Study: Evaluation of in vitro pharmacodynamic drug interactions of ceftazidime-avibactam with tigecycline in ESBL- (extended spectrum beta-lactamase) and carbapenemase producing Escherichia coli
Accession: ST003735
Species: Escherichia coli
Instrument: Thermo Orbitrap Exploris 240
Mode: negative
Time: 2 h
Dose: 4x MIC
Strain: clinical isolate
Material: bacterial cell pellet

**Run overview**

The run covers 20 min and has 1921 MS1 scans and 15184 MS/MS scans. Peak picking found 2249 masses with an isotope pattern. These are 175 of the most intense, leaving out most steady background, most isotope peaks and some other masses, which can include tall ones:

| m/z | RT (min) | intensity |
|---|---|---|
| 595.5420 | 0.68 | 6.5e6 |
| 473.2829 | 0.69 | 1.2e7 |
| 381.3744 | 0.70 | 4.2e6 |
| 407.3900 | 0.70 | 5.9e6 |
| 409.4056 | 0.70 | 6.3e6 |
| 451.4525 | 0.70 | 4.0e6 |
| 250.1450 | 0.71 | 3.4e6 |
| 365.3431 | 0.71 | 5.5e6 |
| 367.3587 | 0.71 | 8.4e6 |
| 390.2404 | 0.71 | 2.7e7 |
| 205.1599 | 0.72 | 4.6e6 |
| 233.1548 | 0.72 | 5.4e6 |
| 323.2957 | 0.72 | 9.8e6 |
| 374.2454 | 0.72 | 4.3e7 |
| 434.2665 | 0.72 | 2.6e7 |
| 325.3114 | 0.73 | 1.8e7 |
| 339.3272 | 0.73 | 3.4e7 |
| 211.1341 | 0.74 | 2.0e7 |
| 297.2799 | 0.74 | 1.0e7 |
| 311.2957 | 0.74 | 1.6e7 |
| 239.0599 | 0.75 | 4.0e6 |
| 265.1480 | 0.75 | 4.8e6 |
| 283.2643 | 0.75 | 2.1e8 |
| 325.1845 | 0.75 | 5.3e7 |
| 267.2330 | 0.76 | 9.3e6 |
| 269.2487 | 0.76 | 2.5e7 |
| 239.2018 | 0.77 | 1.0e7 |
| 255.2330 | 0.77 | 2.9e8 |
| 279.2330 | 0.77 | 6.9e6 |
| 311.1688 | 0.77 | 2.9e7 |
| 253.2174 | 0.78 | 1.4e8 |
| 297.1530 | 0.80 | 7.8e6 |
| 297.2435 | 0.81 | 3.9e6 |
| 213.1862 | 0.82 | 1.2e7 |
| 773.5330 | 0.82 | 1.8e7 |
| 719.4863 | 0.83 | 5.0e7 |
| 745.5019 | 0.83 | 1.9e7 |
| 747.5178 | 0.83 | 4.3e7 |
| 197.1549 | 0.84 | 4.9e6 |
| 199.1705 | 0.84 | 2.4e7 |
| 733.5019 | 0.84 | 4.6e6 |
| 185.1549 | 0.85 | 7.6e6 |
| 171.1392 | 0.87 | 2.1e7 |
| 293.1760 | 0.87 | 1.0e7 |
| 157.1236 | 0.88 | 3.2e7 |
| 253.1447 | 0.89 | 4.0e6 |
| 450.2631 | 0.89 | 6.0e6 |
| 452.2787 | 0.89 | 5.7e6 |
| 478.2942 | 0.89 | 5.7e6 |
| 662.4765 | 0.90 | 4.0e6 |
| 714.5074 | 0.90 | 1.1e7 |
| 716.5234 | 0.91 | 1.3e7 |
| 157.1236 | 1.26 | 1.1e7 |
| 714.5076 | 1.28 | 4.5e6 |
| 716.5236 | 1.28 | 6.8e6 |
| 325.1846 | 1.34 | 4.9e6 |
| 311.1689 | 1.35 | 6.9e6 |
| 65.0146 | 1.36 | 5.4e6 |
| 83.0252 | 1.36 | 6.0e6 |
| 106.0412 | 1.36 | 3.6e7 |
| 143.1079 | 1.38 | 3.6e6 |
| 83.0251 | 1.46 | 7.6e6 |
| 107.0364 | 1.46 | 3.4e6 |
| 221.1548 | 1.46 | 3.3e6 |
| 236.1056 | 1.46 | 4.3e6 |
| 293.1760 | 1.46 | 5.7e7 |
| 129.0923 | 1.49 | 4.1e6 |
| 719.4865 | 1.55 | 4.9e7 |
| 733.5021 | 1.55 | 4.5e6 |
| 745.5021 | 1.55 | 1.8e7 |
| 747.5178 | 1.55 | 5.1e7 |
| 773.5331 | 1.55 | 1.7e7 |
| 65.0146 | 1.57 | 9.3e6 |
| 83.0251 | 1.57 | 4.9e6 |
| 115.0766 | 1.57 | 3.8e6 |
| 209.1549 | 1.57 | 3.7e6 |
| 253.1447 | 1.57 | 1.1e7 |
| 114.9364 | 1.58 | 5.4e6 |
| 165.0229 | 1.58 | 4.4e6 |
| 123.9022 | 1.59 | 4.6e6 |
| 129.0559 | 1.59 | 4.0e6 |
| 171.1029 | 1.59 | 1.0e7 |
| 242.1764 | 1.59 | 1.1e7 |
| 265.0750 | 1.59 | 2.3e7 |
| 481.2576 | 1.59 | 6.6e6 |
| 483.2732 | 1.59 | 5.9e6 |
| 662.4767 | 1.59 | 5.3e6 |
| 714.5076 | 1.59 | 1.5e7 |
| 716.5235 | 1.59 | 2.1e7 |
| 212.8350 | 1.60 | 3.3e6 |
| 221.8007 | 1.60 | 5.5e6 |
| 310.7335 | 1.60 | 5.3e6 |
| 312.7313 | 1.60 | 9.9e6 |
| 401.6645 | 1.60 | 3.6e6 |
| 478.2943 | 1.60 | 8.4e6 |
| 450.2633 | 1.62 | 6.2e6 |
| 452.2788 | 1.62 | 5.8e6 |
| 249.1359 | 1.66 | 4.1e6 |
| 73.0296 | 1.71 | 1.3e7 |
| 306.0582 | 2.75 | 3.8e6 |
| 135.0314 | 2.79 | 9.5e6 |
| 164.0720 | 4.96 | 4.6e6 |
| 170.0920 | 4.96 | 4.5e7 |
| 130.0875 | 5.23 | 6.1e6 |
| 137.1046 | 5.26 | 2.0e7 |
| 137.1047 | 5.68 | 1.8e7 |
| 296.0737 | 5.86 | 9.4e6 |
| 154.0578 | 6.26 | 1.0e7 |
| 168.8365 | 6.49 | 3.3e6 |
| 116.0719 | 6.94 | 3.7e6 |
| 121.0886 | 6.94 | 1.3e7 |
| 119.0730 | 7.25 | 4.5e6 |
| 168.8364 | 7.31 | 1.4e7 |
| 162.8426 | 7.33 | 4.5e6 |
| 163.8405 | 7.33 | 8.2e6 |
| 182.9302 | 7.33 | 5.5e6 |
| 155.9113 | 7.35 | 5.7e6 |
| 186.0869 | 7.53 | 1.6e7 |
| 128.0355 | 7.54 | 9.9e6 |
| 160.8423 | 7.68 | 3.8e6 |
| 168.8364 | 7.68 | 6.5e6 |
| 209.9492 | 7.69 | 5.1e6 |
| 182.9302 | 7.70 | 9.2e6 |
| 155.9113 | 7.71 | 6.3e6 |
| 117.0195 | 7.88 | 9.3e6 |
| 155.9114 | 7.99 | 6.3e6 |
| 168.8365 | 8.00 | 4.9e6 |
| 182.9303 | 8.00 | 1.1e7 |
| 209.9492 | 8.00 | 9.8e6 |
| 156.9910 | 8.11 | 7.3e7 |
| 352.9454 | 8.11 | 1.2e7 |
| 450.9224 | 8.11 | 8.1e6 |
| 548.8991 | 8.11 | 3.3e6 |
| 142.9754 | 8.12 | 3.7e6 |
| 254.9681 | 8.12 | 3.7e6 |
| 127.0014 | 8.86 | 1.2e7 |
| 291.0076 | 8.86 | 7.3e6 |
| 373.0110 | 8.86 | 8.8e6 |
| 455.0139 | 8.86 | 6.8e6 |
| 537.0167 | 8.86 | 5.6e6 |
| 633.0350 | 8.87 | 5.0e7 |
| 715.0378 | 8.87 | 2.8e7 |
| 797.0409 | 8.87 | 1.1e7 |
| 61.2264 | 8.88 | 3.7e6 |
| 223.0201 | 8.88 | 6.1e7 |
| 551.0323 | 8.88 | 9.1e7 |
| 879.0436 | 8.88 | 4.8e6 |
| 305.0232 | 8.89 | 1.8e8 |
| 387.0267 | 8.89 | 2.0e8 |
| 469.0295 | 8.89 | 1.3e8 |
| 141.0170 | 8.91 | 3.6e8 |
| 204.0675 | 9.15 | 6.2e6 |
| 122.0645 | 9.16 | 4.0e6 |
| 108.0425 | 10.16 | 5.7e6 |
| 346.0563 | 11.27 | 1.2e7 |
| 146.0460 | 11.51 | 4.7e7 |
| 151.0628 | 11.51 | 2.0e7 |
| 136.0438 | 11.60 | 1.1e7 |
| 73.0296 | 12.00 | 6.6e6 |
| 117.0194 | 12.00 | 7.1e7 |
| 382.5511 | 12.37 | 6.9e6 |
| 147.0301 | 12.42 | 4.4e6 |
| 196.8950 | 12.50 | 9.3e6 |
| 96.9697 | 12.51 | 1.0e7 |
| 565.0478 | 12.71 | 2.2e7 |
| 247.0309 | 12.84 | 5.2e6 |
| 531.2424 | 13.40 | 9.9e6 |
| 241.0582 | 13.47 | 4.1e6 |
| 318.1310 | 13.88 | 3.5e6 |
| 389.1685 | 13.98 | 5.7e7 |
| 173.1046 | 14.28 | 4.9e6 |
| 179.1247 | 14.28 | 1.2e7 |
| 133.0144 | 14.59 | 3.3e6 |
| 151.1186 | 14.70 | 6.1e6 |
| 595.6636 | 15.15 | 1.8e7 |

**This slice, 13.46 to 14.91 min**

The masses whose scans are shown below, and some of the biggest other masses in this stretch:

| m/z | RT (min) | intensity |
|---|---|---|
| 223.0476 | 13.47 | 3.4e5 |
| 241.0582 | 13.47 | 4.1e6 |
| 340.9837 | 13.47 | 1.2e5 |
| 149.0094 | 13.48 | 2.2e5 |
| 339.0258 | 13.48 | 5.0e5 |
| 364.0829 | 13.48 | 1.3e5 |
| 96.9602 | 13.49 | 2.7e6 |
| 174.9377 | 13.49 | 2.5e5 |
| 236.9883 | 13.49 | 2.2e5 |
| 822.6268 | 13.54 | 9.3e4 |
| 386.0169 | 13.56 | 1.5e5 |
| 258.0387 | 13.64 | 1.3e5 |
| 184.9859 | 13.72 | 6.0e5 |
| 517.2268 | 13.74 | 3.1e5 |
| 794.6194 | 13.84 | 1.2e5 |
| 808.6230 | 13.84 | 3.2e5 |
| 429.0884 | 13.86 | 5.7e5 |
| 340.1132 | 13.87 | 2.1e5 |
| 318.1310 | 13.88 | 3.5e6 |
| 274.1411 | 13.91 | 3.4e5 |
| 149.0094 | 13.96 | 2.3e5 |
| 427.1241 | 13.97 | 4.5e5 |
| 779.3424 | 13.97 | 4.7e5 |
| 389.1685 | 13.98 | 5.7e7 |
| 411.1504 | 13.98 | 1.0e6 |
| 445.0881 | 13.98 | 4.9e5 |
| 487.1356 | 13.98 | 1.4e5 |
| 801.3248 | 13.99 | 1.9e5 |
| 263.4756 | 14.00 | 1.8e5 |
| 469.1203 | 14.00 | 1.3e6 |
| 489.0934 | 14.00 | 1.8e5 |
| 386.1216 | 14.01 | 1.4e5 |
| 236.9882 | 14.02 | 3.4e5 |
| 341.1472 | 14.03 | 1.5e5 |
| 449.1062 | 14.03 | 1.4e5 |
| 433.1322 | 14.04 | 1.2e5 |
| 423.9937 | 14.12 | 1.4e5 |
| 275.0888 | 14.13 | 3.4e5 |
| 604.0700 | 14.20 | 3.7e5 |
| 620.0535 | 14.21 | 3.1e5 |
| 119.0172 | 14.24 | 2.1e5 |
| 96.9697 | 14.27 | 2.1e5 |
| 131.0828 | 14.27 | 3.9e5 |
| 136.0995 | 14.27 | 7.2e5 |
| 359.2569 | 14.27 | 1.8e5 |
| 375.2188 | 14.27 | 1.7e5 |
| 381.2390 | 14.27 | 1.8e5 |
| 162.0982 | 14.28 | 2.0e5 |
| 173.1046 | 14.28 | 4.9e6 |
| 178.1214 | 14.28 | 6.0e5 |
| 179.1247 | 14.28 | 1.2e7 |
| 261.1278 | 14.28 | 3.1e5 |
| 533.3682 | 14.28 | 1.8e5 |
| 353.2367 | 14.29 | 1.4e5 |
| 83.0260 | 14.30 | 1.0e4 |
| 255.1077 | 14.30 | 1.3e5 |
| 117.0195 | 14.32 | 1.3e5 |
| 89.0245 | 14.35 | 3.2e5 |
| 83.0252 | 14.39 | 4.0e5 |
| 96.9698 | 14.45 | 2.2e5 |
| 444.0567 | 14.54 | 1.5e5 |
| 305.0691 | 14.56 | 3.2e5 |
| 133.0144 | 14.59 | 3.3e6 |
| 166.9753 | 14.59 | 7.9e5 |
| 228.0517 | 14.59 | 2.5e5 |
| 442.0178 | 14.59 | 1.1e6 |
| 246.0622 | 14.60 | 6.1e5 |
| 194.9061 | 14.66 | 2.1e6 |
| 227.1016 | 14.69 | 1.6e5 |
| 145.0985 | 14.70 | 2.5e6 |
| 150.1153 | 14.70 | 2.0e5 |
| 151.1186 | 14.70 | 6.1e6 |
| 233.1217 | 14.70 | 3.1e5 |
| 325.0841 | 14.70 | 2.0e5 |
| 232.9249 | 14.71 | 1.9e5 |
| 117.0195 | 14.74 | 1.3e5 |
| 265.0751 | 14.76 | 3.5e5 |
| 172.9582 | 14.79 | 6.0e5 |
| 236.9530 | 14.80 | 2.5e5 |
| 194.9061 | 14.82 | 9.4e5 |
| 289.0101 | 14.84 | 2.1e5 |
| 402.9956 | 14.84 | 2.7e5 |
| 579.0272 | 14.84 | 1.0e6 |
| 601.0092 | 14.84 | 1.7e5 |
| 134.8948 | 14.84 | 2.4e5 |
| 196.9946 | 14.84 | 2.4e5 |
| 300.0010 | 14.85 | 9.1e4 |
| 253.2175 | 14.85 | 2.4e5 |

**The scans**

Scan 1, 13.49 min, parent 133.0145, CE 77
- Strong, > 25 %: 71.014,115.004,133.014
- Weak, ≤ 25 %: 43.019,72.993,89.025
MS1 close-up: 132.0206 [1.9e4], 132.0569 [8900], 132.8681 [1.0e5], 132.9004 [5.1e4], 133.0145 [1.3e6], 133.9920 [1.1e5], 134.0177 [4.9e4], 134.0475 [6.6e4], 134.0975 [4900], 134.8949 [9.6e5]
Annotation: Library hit: Malic acid; C4H6O5; [M-H]-; O=C(O)CC(O)C(=O)O.
Peak formulas, by exact mass:
- 43.019 C2H3O- (C2H2O4 lost)
- 71.014 C3H3O2- (CH2O3 lost)
- 72.993 C2HO3- (C2H4O2 lost)
- 89.025 C3H5O3- (CO2 lost)
- 115.004 C4H3O4- (H2O lost)
- 133.014 C4H5O5- precursor

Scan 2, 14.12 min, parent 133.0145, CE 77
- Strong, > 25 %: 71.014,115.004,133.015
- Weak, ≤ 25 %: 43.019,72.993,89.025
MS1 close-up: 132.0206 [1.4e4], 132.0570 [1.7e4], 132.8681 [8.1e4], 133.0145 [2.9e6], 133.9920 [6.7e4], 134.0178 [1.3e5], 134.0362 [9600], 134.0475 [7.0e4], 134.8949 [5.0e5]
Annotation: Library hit: Malic acid; C4H6O5; [M-H]-; O=C(O)CC(O)C(=O)O. Compound class: Organic acids and derivatives > Hydroxy acids and derivatives.
Peak formulas, by exact mass:
- 43.019 C2H3O- (C2H2O4 lost)
- 71.014 C3H3O2- (CH2O3 lost)
- 72.993 C2HO3- (C2H4O2 lost)
- 89.025 C3H5O3- (CO2 lost)
- 115.004 C4H3O4- (H2O lost)
- 133.015 C4H5O5- precursor

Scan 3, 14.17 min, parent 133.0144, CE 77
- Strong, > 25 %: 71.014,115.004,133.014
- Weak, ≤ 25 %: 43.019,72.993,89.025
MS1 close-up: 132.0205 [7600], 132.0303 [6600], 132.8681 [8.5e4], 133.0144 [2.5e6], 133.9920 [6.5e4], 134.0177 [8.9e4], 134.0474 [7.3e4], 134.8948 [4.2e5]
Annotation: Malic acid, C4H6O5, [M-H]-, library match (level 2). SMILES O=C(O)CC(O)C(=O)O.
Peak formulas, by exact mass:
- 43.019 C2H3O- (C2H2O4 lost)
- 71.014 C3H3O2- (CH2O3 lost)
- 72.993 C2HO3- (C2H4O2 lost)
- 89.025 C3H5O3- (CO2 lost)
- 115.004 C4H3O4- (H2O lost)
- 133.014 C4H5O5- precursor

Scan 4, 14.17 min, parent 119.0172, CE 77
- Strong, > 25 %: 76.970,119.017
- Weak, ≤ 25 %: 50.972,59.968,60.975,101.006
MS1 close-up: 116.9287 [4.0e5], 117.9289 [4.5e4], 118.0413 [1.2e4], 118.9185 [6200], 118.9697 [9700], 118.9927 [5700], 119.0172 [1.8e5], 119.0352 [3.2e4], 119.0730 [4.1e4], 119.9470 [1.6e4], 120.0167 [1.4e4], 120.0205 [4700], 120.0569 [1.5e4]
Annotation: Tentative composition C4H7O2S-. Confidence 0.51. Likely class: Sulfonyls.
Peak formulas, by exact mass:
- 60.975 CHOS- (C3H6O lost)
- 76.970 CHO2S- (C3H6 lost)
- 101.006 C4H5OS- (H2O lost)
- 119.017 C4H7O2S- precursor

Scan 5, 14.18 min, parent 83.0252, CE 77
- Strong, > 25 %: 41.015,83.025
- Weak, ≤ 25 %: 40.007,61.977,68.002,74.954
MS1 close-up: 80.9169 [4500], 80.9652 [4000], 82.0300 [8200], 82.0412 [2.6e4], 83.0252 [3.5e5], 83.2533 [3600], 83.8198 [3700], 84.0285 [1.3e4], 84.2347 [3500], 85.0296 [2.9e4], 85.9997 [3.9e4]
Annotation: C3H3N2O-; most likely C3H4N2O as [M-H]-. No structure assigned. Confidence 0.98.
Candidates for C3H4N2O [M-H]-, with the chance of each:
- N-cyanoacetamide, CC(=O)NC#N: 0.43
- not listed: 0.57
Peak formulas, by exact mass:
- 68.002 C2N2O-•
- 83.025 C3H3N2O- precursor

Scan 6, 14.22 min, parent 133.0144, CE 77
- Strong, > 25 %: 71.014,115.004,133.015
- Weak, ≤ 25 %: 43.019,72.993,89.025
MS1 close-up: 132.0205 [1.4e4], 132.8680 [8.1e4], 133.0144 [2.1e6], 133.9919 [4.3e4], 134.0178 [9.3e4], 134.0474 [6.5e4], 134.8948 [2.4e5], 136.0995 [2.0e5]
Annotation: Putatively Malic acid (C4H6O5, [M-H]-): O=C(O)CC(O)C(=O)O.
Peak formulas, by exact mass:
- 43.019 C2H3O- (C2H2O4 lost)
- 71.014 C3H3O2- (CH2O3 lost)
- 72.993 C2HO3- (C2H4O2 lost)
- 89.025 C3H5O3- (CO2 lost)
- 115.004 C4H3O4- (H2O lost)
- 133.015 C4H5O5- precursor

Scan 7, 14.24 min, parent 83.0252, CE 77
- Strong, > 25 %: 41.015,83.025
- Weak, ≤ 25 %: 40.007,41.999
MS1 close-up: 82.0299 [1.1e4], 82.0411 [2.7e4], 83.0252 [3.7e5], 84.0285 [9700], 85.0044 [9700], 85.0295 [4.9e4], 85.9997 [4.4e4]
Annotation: C3H3N2O-; most likely C3H4N2O as [M-H]-. No structure assigned. Confidence 0.96.
Candidates for C3H4N2O [M-H]-, with the chance of each:
- N-cyanoacetamide, CC(=O)NC#N: 0.31
- not listed: 0.69
Peak formulas, by exact mass:
- 41.999 CNO- (C2H3N lost)
- 83.025 C3H3N2O- precursor

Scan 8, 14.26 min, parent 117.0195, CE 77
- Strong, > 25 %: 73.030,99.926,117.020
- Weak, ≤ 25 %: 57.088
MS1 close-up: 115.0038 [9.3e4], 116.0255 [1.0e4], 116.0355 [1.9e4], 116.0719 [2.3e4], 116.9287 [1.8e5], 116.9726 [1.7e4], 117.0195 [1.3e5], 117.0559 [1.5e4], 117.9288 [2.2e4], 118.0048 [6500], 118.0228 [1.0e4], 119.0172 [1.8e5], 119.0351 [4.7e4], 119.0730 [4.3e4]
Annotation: Composition C4H5O4-; not identified further. Confidence 1.00.
Peak formulas, by exact mass:
- 73.030 C3H5O2- (CO2 lost)
- 117.020 C4H5O4- precursor

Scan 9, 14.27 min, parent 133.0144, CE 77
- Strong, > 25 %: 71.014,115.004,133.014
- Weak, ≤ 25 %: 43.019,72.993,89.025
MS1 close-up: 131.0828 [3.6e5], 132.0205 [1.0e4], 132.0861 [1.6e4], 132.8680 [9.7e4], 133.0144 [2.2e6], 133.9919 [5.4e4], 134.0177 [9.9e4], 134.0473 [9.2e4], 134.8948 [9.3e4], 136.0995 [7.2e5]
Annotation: C4H6O5, seen as [M-H]-. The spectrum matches Malic acid, O=C(O)CC(O)C(=O)O (MSI level 2). Compound class: Hydroxy acids and derivatives.
Peak formulas, by exact mass:
- 43.019 C2H3O- (C2H2O4 lost)
- 71.014 C3H3O2- (CH2O3 lost)
- 72.993 C2HO3- (C2H4O2 lost)
- 89.025 C3H5O3- (CO2 lost)
- 115.004 C4H3O4- (H2O lost)
- 133.014 C4H5O5- precursor

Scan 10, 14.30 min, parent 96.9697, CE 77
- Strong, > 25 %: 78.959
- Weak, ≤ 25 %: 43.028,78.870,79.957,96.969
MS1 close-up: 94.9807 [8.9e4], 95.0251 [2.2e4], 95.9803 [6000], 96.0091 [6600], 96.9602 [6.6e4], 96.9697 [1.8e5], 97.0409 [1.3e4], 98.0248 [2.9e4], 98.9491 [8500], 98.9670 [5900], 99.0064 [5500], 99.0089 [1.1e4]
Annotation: Composition H2O4P-; not identified further. May be an in-source fragment. Confidence 0.95.
Peak formulas, by exact mass:
- 78.959 O3P- (H2O lost)

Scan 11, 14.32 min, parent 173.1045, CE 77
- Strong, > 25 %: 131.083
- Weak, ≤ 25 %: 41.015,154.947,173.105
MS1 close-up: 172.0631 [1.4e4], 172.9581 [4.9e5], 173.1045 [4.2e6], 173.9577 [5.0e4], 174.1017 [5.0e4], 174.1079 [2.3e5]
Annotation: Composition C6H13N4O2-; not identified further. Confidence 1.00. Likely class: Carboxylic acids and derivatives.
Peak formulas, by exact mass:
- 131.083 C5H11N2O2- (CH2N2 lost)
- 173.105 C6H13N4O2- precursor

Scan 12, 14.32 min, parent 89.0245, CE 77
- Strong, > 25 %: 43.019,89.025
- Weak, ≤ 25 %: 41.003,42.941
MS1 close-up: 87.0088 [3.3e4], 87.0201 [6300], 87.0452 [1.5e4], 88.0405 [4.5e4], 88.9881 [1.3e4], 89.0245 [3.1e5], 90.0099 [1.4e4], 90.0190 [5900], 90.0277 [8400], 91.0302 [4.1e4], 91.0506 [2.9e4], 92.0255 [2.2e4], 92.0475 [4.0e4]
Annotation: Composition C3H5O3-; not identified further. Confidence 1.00.
Peak formulas, by exact mass:
- 41.003 C2HO- (CH4O2 lost)
- 43.019 C2H3O- (CH2O2 lost)
- 89.025 C3H5O3- precursor

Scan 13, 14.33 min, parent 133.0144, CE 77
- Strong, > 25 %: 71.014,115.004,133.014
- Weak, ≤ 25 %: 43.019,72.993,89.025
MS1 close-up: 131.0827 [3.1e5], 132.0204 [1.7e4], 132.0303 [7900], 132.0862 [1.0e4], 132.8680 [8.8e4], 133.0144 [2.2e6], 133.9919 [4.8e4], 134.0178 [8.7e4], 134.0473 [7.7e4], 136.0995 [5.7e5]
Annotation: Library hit: Malic acid; C4H6O5; [M-H]-; O=C(O)CC(O)C(=O)O. Compound class: Organic acids and derivatives / Hydroxy acids and derivatives.
Peak formulas, by exact mass:
- 43.019 C2H3O- (C2H2O4 lost)
- 71.014 C3H3O2- (CH2O3 lost)
- 72.993 C2HO3- (C2H4O2 lost)
- 89.025 C3H5O3- (CO2 lost)
- 115.004 C4H3O4- (H2O lost)
- 133.014 C4H5O5- precursor

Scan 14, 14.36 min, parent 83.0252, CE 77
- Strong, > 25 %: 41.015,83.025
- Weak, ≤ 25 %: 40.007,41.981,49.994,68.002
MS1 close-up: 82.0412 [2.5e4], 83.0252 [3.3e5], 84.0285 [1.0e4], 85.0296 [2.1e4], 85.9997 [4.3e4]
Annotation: C3H3N2O-; most likely C3H4N2O as [M-H]-. No structure assigned. Confidence 0.98.
Candidates for C3H4N2O [M-H]-, with the chance of each:
- N-cyanoacetamide, CC(=O)NC#N: 0.43
- not listed: 0.57
Peak formulas, by exact mass:
- 68.002 C2N2O-•
- 83.025 C3H3N2O- precursor

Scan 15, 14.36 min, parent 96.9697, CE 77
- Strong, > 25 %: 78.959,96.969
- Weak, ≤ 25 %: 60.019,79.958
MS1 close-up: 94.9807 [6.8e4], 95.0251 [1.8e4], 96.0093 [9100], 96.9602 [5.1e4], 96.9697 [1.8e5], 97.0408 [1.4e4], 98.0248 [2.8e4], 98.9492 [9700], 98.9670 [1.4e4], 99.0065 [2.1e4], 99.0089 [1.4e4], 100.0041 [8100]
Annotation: Composition H2O4P-; not identified further. May be an in-source fragment. Confidence 0.98.
Peak formulas, by exact mass:
- 78.959 O3P- (H2O lost)
- 96.969 H2O4P- precursor

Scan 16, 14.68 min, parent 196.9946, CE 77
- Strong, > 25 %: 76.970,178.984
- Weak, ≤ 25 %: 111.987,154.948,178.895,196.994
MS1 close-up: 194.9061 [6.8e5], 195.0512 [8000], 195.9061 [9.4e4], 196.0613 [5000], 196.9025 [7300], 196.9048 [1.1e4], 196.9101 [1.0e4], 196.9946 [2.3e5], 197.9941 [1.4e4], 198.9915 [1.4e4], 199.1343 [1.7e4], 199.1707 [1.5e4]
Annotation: Reads as inorganic or metal-containing ion. This scan alone may not settle the call. Confidence 0.78.

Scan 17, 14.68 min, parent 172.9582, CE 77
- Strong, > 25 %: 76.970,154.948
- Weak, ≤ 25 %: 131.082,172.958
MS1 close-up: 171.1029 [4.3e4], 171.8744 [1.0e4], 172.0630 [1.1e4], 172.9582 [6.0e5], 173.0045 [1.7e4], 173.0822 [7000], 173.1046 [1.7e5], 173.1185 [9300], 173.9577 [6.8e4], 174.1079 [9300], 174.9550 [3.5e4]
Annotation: Composition C2H5O5S2-; not identified further. This scan alone may not settle the call. Confidence 0.92.
Peak formulas, by exact mass:
- 76.970 CHO2S- (CH4O3S lost)
- 154.948 C2H3O4S2- (H2O lost)
- 172.958 C2H5O5S2- precursor

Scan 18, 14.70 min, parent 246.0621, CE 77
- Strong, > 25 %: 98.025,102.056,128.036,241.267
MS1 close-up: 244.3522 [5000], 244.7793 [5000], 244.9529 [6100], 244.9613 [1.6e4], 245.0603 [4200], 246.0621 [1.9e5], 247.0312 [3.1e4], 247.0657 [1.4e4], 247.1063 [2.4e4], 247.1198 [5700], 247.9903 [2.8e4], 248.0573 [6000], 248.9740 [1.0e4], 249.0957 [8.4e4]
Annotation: C9H12NO7-; most likely C9H13NO7 as [M-H]-. No structure assigned. Confidence 0.81. Likely class: Carboxylic acids and derivatives.
Candidates for C9H13NO7 [M-H]-, with the chance of each:
- N(2)-Succinylglutamate, O=C(O)CCC(=O)NC(CCC(=O)O)C(=O)O: 0.43
- O=C(O)CC(=O)NC1C(O)OC(CO)C2OC12: 0.05
- CC(C(=O)O)C(NC(=O)CCC(=O)O)C(=O)O (in silico): 0.03
- not listed: 0.49
Peak formulas, by exact mass:
- 98.025 C4H4NO2- (C5H8O5 lost)
- 102.056 C4H8NO2- (C5H4O5 lost)
- 128.036 C5H6NO3- (C4H6O4 lost)

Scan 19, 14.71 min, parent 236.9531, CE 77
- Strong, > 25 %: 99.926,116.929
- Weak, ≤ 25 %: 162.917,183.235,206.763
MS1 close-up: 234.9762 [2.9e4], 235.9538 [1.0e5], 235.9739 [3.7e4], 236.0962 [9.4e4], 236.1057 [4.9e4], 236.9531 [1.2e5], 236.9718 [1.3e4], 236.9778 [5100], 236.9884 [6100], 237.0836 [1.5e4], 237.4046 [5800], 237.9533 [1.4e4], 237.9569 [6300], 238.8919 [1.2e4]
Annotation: Reads as metal adduct ion. Confidence 0.53.

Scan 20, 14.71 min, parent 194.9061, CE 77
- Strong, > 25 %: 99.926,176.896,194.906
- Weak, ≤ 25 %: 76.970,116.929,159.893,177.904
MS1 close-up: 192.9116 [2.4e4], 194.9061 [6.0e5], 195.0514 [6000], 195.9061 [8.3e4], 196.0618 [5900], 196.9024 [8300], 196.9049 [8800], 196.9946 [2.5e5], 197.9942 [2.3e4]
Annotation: Reads as inorganic or metal-containing ion. Confidence 0.80.

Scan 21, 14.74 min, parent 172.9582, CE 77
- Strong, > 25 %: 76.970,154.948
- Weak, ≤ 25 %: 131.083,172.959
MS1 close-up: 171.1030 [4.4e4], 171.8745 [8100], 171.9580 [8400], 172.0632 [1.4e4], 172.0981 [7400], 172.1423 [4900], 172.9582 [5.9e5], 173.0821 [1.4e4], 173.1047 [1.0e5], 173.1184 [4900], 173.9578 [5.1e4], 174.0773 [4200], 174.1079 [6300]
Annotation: Tentative composition C2H5O5S2-. This scan alone may not settle the call. Confidence 0.70.
Peak formulas, by exact mass:
- 76.970 CHO2S- (CH4O3S lost)
- 154.948 C2H3O4S2- (H2O lost)
- 172.959 C2H5O5S2- precursor

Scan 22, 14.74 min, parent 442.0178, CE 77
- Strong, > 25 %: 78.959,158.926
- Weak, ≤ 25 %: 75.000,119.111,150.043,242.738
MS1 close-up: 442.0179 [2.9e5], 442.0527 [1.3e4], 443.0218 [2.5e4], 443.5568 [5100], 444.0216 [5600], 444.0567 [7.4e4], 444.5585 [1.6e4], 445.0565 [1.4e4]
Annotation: Likely Guanosine diphosphate, Nc1nc(=O)c2ncn(C3OC(COP(=O)(O)OP(=O)(O)O)C(O)C3O)c2[nH]1 (C10H15N5O11P2, [M-H]-). Confidence 0.82. Likely class: Purine nucleotides.
Candidates for C10H15N5O11P2 [M-H]-, with the chance of each:
- Guanosine diphosphate, Nc1nc(=O)c2ncn(C3OC(COP(=O)(O)OP(=O)(O)O)C(O)C3O)c2[nH]1: 0.82
- not listed: 0.18
Peak formulas, by exact mass:
- 78.959 O3P- metaphosphate
- 150.043 C5H4N5O- (*n1cnc2c(=O)nc(N)[nH]c21)

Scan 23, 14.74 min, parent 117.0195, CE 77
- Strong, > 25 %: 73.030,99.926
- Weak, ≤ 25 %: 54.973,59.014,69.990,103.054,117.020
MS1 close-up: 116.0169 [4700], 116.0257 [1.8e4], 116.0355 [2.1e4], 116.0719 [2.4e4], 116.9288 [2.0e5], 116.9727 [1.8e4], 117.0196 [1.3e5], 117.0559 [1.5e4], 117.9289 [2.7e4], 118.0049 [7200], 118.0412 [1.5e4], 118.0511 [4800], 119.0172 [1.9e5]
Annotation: Composition C4H5O4-; not identified further. The spectrum may be mixed.

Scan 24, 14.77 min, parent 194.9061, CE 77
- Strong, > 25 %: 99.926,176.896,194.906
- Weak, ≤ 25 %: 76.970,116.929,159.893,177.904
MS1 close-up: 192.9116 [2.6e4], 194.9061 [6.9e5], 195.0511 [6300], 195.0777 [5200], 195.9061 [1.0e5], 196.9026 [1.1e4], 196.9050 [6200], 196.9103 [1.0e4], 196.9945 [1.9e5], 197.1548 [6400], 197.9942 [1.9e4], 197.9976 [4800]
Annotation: Reads as inorganic or metal-containing ion. Confidence 0.80.

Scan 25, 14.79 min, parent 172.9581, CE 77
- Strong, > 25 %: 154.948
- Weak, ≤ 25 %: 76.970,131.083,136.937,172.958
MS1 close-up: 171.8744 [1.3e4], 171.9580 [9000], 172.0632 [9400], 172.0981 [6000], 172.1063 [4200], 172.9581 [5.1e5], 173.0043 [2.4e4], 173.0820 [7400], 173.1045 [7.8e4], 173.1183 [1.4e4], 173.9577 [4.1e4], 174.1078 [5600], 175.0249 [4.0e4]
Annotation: Tentative composition C2H5O5S2-. This scan alone may not settle the call. Confidence 0.70.
Peak formulas, by exact mass:
- 76.970 CHO2S- (CH4O3S lost)
- 136.937 C2HO3S2- (2 H2O lost)
- 154.948 C2H3O4S2- (H2O lost)
- 172.958 C2H5O5S2- precursor

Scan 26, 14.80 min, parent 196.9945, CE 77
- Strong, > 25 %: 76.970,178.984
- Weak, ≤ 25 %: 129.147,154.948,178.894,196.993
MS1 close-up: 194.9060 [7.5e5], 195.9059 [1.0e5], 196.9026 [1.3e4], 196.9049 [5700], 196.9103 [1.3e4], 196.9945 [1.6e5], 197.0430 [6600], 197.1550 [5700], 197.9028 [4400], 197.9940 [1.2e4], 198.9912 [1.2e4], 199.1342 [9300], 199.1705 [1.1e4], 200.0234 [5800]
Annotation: Reads as inorganic or metal-containing ion. Confidence 0.80.

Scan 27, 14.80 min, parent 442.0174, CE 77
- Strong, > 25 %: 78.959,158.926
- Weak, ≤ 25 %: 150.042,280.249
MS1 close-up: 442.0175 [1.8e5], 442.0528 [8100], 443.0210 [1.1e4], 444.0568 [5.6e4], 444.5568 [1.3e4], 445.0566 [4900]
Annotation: Likely Guanosine diphosphate, Nc1nc(=O)c2ncn(C3OC(COP(=O)(O)OP(=O)(O)O)C(O)C3O)c2[nH]1 (C10H15N5O11P2, [M-H]-). Confidence 0.82. Likely class: Purine nucleotides.
Candidates for C10H15N5O11P2 [M-H]-, with the chance of each:
- Guanosine diphosphate, Nc1nc(=O)c2ncn(C3OC(COP(=O)(O)OP(=O)(O)O)C(O)C3O)c2[nH]1: 0.82
- not listed: 0.18
Peak formulas, by exact mass:
- 78.959 O3P- metaphosphate

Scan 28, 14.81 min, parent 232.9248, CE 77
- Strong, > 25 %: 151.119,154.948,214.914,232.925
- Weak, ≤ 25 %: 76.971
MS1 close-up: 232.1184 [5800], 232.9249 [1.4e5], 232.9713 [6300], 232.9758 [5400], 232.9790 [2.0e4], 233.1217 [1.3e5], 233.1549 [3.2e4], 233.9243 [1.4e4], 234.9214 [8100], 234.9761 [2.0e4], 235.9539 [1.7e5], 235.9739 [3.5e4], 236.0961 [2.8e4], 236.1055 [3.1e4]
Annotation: Reads as inorganic or metal-containing ion. Confidence 0.80. The spectrum may be mixed.

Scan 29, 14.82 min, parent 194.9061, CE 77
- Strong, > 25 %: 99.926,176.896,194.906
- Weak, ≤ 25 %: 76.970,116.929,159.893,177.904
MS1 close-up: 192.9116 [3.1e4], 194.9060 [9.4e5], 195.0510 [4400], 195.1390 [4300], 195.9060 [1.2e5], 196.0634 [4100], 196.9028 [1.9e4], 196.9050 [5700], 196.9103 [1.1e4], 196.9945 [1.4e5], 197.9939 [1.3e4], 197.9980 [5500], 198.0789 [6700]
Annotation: Reads as inorganic or metal-containing ion. Confidence 0.80.

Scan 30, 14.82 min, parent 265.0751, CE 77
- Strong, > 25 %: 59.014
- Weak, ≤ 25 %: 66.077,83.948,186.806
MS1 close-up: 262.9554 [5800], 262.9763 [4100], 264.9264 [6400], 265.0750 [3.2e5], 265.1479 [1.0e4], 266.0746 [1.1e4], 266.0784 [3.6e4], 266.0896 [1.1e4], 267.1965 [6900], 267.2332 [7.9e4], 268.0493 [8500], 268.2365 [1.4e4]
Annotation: C10H17O6S-; most likely C10H18O6S as [M-H]-. No structure assigned. This scan alone may not settle the call. Confidence 0.74.
Peak formulas, by exact mass:
- 59.014 C2H3O2-

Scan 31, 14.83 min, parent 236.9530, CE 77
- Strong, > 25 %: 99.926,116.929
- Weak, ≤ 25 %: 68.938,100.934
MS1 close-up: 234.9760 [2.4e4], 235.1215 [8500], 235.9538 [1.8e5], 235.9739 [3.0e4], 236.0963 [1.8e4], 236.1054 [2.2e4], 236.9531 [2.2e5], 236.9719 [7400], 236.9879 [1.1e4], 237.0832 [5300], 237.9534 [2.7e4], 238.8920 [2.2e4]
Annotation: Reads as inorganic or metal-containing ion. This scan alone may not settle the call. Confidence 0.78.

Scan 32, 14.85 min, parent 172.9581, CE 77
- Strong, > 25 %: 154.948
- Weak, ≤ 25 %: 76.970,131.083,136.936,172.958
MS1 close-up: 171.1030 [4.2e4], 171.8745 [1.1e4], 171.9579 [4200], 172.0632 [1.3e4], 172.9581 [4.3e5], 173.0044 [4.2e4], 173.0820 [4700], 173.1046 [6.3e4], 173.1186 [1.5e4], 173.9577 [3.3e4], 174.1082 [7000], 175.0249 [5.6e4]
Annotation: Tentative composition C2H5O5S2-. This scan alone may not settle the call. Confidence 0.89.
Peak formulas, by exact mass:
- 76.970 CHO2S- (CH4O3S lost)
- 154.948 C2H3O4S2- (H2O lost)
- 172.958 C2H5O5S2- precursor

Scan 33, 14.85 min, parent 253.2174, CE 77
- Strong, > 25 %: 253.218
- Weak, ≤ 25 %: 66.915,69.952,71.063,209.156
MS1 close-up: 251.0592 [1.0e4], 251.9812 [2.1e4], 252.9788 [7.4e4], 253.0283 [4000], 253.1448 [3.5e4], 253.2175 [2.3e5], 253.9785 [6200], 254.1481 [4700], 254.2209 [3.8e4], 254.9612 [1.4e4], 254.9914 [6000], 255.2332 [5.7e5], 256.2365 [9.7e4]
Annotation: C16H29O2-; most likely C16H30O2 as [M-H]-. No structure assigned.

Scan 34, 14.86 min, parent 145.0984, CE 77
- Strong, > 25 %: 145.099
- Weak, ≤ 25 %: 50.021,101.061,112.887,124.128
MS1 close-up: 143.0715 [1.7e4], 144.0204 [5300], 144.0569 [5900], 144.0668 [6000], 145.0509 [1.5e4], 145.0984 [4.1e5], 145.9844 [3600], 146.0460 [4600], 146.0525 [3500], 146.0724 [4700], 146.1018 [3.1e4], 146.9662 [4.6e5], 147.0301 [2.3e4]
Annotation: Composition C6H13N2O2-; not identified further.

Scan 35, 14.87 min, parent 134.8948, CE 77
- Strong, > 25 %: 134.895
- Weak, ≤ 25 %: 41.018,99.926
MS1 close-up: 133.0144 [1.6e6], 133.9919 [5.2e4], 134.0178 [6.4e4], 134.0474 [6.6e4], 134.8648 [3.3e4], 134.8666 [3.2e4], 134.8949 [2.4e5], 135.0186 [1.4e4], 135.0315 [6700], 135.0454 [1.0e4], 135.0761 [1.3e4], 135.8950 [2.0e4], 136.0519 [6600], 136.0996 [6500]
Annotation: Reads as inorganic or metal-containing ion. This scan alone may not settle the call. Confidence 0.78.

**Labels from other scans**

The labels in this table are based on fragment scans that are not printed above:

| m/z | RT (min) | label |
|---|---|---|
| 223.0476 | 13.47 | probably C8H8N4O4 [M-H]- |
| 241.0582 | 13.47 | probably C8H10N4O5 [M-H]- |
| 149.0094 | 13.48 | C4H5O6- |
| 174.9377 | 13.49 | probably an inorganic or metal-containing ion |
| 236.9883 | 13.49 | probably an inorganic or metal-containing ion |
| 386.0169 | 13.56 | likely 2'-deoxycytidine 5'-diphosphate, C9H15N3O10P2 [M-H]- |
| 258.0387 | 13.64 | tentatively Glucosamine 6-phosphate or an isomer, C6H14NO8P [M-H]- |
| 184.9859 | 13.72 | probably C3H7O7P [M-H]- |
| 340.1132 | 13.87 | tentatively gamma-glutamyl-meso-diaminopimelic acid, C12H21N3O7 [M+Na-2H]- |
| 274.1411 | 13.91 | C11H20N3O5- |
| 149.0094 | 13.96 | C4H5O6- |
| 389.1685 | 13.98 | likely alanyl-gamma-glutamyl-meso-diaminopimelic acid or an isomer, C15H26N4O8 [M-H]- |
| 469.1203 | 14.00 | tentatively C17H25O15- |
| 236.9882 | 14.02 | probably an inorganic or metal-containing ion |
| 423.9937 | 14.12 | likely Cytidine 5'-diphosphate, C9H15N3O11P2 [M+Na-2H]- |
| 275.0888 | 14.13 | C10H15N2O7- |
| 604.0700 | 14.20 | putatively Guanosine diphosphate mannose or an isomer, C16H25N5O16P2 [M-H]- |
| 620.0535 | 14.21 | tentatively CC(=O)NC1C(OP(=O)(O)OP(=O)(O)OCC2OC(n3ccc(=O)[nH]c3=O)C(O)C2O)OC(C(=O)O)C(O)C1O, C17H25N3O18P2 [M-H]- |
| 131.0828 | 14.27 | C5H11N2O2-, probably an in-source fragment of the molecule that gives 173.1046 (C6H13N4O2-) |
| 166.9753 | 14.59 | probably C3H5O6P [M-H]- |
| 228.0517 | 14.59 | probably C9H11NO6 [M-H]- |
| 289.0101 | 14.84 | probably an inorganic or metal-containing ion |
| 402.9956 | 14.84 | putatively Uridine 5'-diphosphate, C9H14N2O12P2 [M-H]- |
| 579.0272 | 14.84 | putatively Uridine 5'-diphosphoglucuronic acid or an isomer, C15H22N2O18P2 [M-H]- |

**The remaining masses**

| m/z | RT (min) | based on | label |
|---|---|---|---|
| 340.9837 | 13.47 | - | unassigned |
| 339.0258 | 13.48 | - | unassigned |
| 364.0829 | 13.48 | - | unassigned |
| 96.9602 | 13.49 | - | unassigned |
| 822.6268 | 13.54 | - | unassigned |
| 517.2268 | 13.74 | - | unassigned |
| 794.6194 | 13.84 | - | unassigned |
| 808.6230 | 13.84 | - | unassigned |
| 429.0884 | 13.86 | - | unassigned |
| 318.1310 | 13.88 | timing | probably [M-H]- of the molecule that gives 340.1132 (tentatively gamma-glutamyl-meso-diaminopimelic acid) |
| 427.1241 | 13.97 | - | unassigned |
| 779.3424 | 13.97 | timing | probably [2M-H]- of the molecule that gives 389.1685 (C15H26N4O8) |
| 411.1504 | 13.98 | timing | probably [M+Na-2H]- of the molecule that gives 389.1685 (C15H26N4O8) |
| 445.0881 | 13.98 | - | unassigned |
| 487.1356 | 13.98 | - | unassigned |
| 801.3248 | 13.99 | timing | probably [2M+Na-2H]- of the molecule that gives 389.1685 (C15H26N4O8) |
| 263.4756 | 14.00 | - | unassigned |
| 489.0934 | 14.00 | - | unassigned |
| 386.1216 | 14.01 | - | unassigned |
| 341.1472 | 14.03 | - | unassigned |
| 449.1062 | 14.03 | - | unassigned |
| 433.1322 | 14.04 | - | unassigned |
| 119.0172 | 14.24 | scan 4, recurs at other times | tentatively C4H7O2S- (perhaps background, or a peak's tail) |
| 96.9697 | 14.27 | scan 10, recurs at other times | probably H2O4P- (perhaps background, or a peak's tail) |
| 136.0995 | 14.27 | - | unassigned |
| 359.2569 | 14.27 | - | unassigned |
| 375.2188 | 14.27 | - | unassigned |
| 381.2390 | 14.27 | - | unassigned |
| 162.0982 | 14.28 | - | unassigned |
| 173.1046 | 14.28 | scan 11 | C6H13N4O2- |
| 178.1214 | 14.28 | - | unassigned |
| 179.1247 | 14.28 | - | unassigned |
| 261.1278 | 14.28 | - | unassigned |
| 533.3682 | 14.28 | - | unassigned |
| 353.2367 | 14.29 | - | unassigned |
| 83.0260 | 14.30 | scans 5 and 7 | probably C3H4N2O [M-H]- |
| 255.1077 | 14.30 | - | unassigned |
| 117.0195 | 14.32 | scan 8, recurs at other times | C4H5O4- (perhaps background, or a peak's tail) |
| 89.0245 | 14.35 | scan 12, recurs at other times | C3H5O3- (perhaps background, or a peak's tail) |
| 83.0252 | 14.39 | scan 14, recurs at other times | probably C3H4N2O [M-H]- (perhaps background, or a peak's tail) |
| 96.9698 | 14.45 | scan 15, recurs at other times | probably H2O4P- (perhaps background, or a peak's tail) |
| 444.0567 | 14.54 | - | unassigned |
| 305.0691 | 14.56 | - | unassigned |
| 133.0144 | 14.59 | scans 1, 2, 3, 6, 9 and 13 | putatively Malic acid, C4H6O5 [M-H]- |
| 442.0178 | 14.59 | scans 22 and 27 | likely Guanosine diphosphate, C10H15N5O11P2 [M-H]- |
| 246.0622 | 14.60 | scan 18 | probably C9H13NO7 [M-H]- |
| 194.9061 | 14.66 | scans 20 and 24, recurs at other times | probably an inorganic or metal-containing ion (perhaps background, or a peak's tail) |
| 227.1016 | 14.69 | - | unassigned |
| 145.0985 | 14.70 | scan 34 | probably C6H13N2O2- |
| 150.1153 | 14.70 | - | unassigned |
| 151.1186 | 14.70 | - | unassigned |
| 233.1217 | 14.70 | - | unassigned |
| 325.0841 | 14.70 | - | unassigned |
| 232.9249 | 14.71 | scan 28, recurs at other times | probably an inorganic or metal-containing ion (perhaps background, or a peak's tail) |
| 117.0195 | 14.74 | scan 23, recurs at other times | probably C4H5O4- (the spectrum may be mixed) (perhaps background, or a peak's tail) |
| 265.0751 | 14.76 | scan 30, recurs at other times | probably C10H18O6S [M-H]- (perhaps background, or a peak's tail) |
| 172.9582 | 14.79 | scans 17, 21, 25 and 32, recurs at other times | probably C2H5O5S2- (perhaps background, or a peak's tail) |
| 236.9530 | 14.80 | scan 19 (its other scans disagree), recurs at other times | probably a metal adduct ion (perhaps background, or a peak's tail) |
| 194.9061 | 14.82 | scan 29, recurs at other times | probably an inorganic or metal-containing ion (perhaps background, or a peak's tail) |
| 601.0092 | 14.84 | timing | probably [M+Na-2H]- of the molecule that gives 579.0272 (putatively Uridine 5'-diphosphoglucuronic acid or an isomer) |
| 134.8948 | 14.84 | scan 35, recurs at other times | probably an inorganic or metal-containing ion (perhaps background, or a peak's tail) |
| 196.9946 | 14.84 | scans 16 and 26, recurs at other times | probably an inorganic or metal-containing ion (perhaps background, or a peak's tail) |
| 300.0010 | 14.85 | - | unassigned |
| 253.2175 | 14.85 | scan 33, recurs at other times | probably C16H30O2 [M-H]- (perhaps background, or a peak's tail) |

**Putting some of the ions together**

- At 13.87 min, 2 masses probably come from one molecule, tentatively gamma-glutamyl-meso-diaminopimelic acid (C12H21N3O7): 340.1132 [M+Na-2H]- and 318.1310 [M-H]-.
- At 13.98 min, 4 masses probably come from one molecule, likely alanyl-gamma-glutamyl-meso-diaminopimelic acid or an isomer (C15H26N4O8): 389.1685 [M-H]-, 411.1504 [M+Na-2H]-, 779.3424 [2M-H]- and 801.3248 [2M+Na-2H]-.
- At 14.84 min, 2 masses probably come from one molecule, putatively Uridine 5'-diphosphoglucuronic acid or an isomer (C15H22N2O18P2): 579.0272 [M-H]- and 601.0092 [M+Na-2H]-.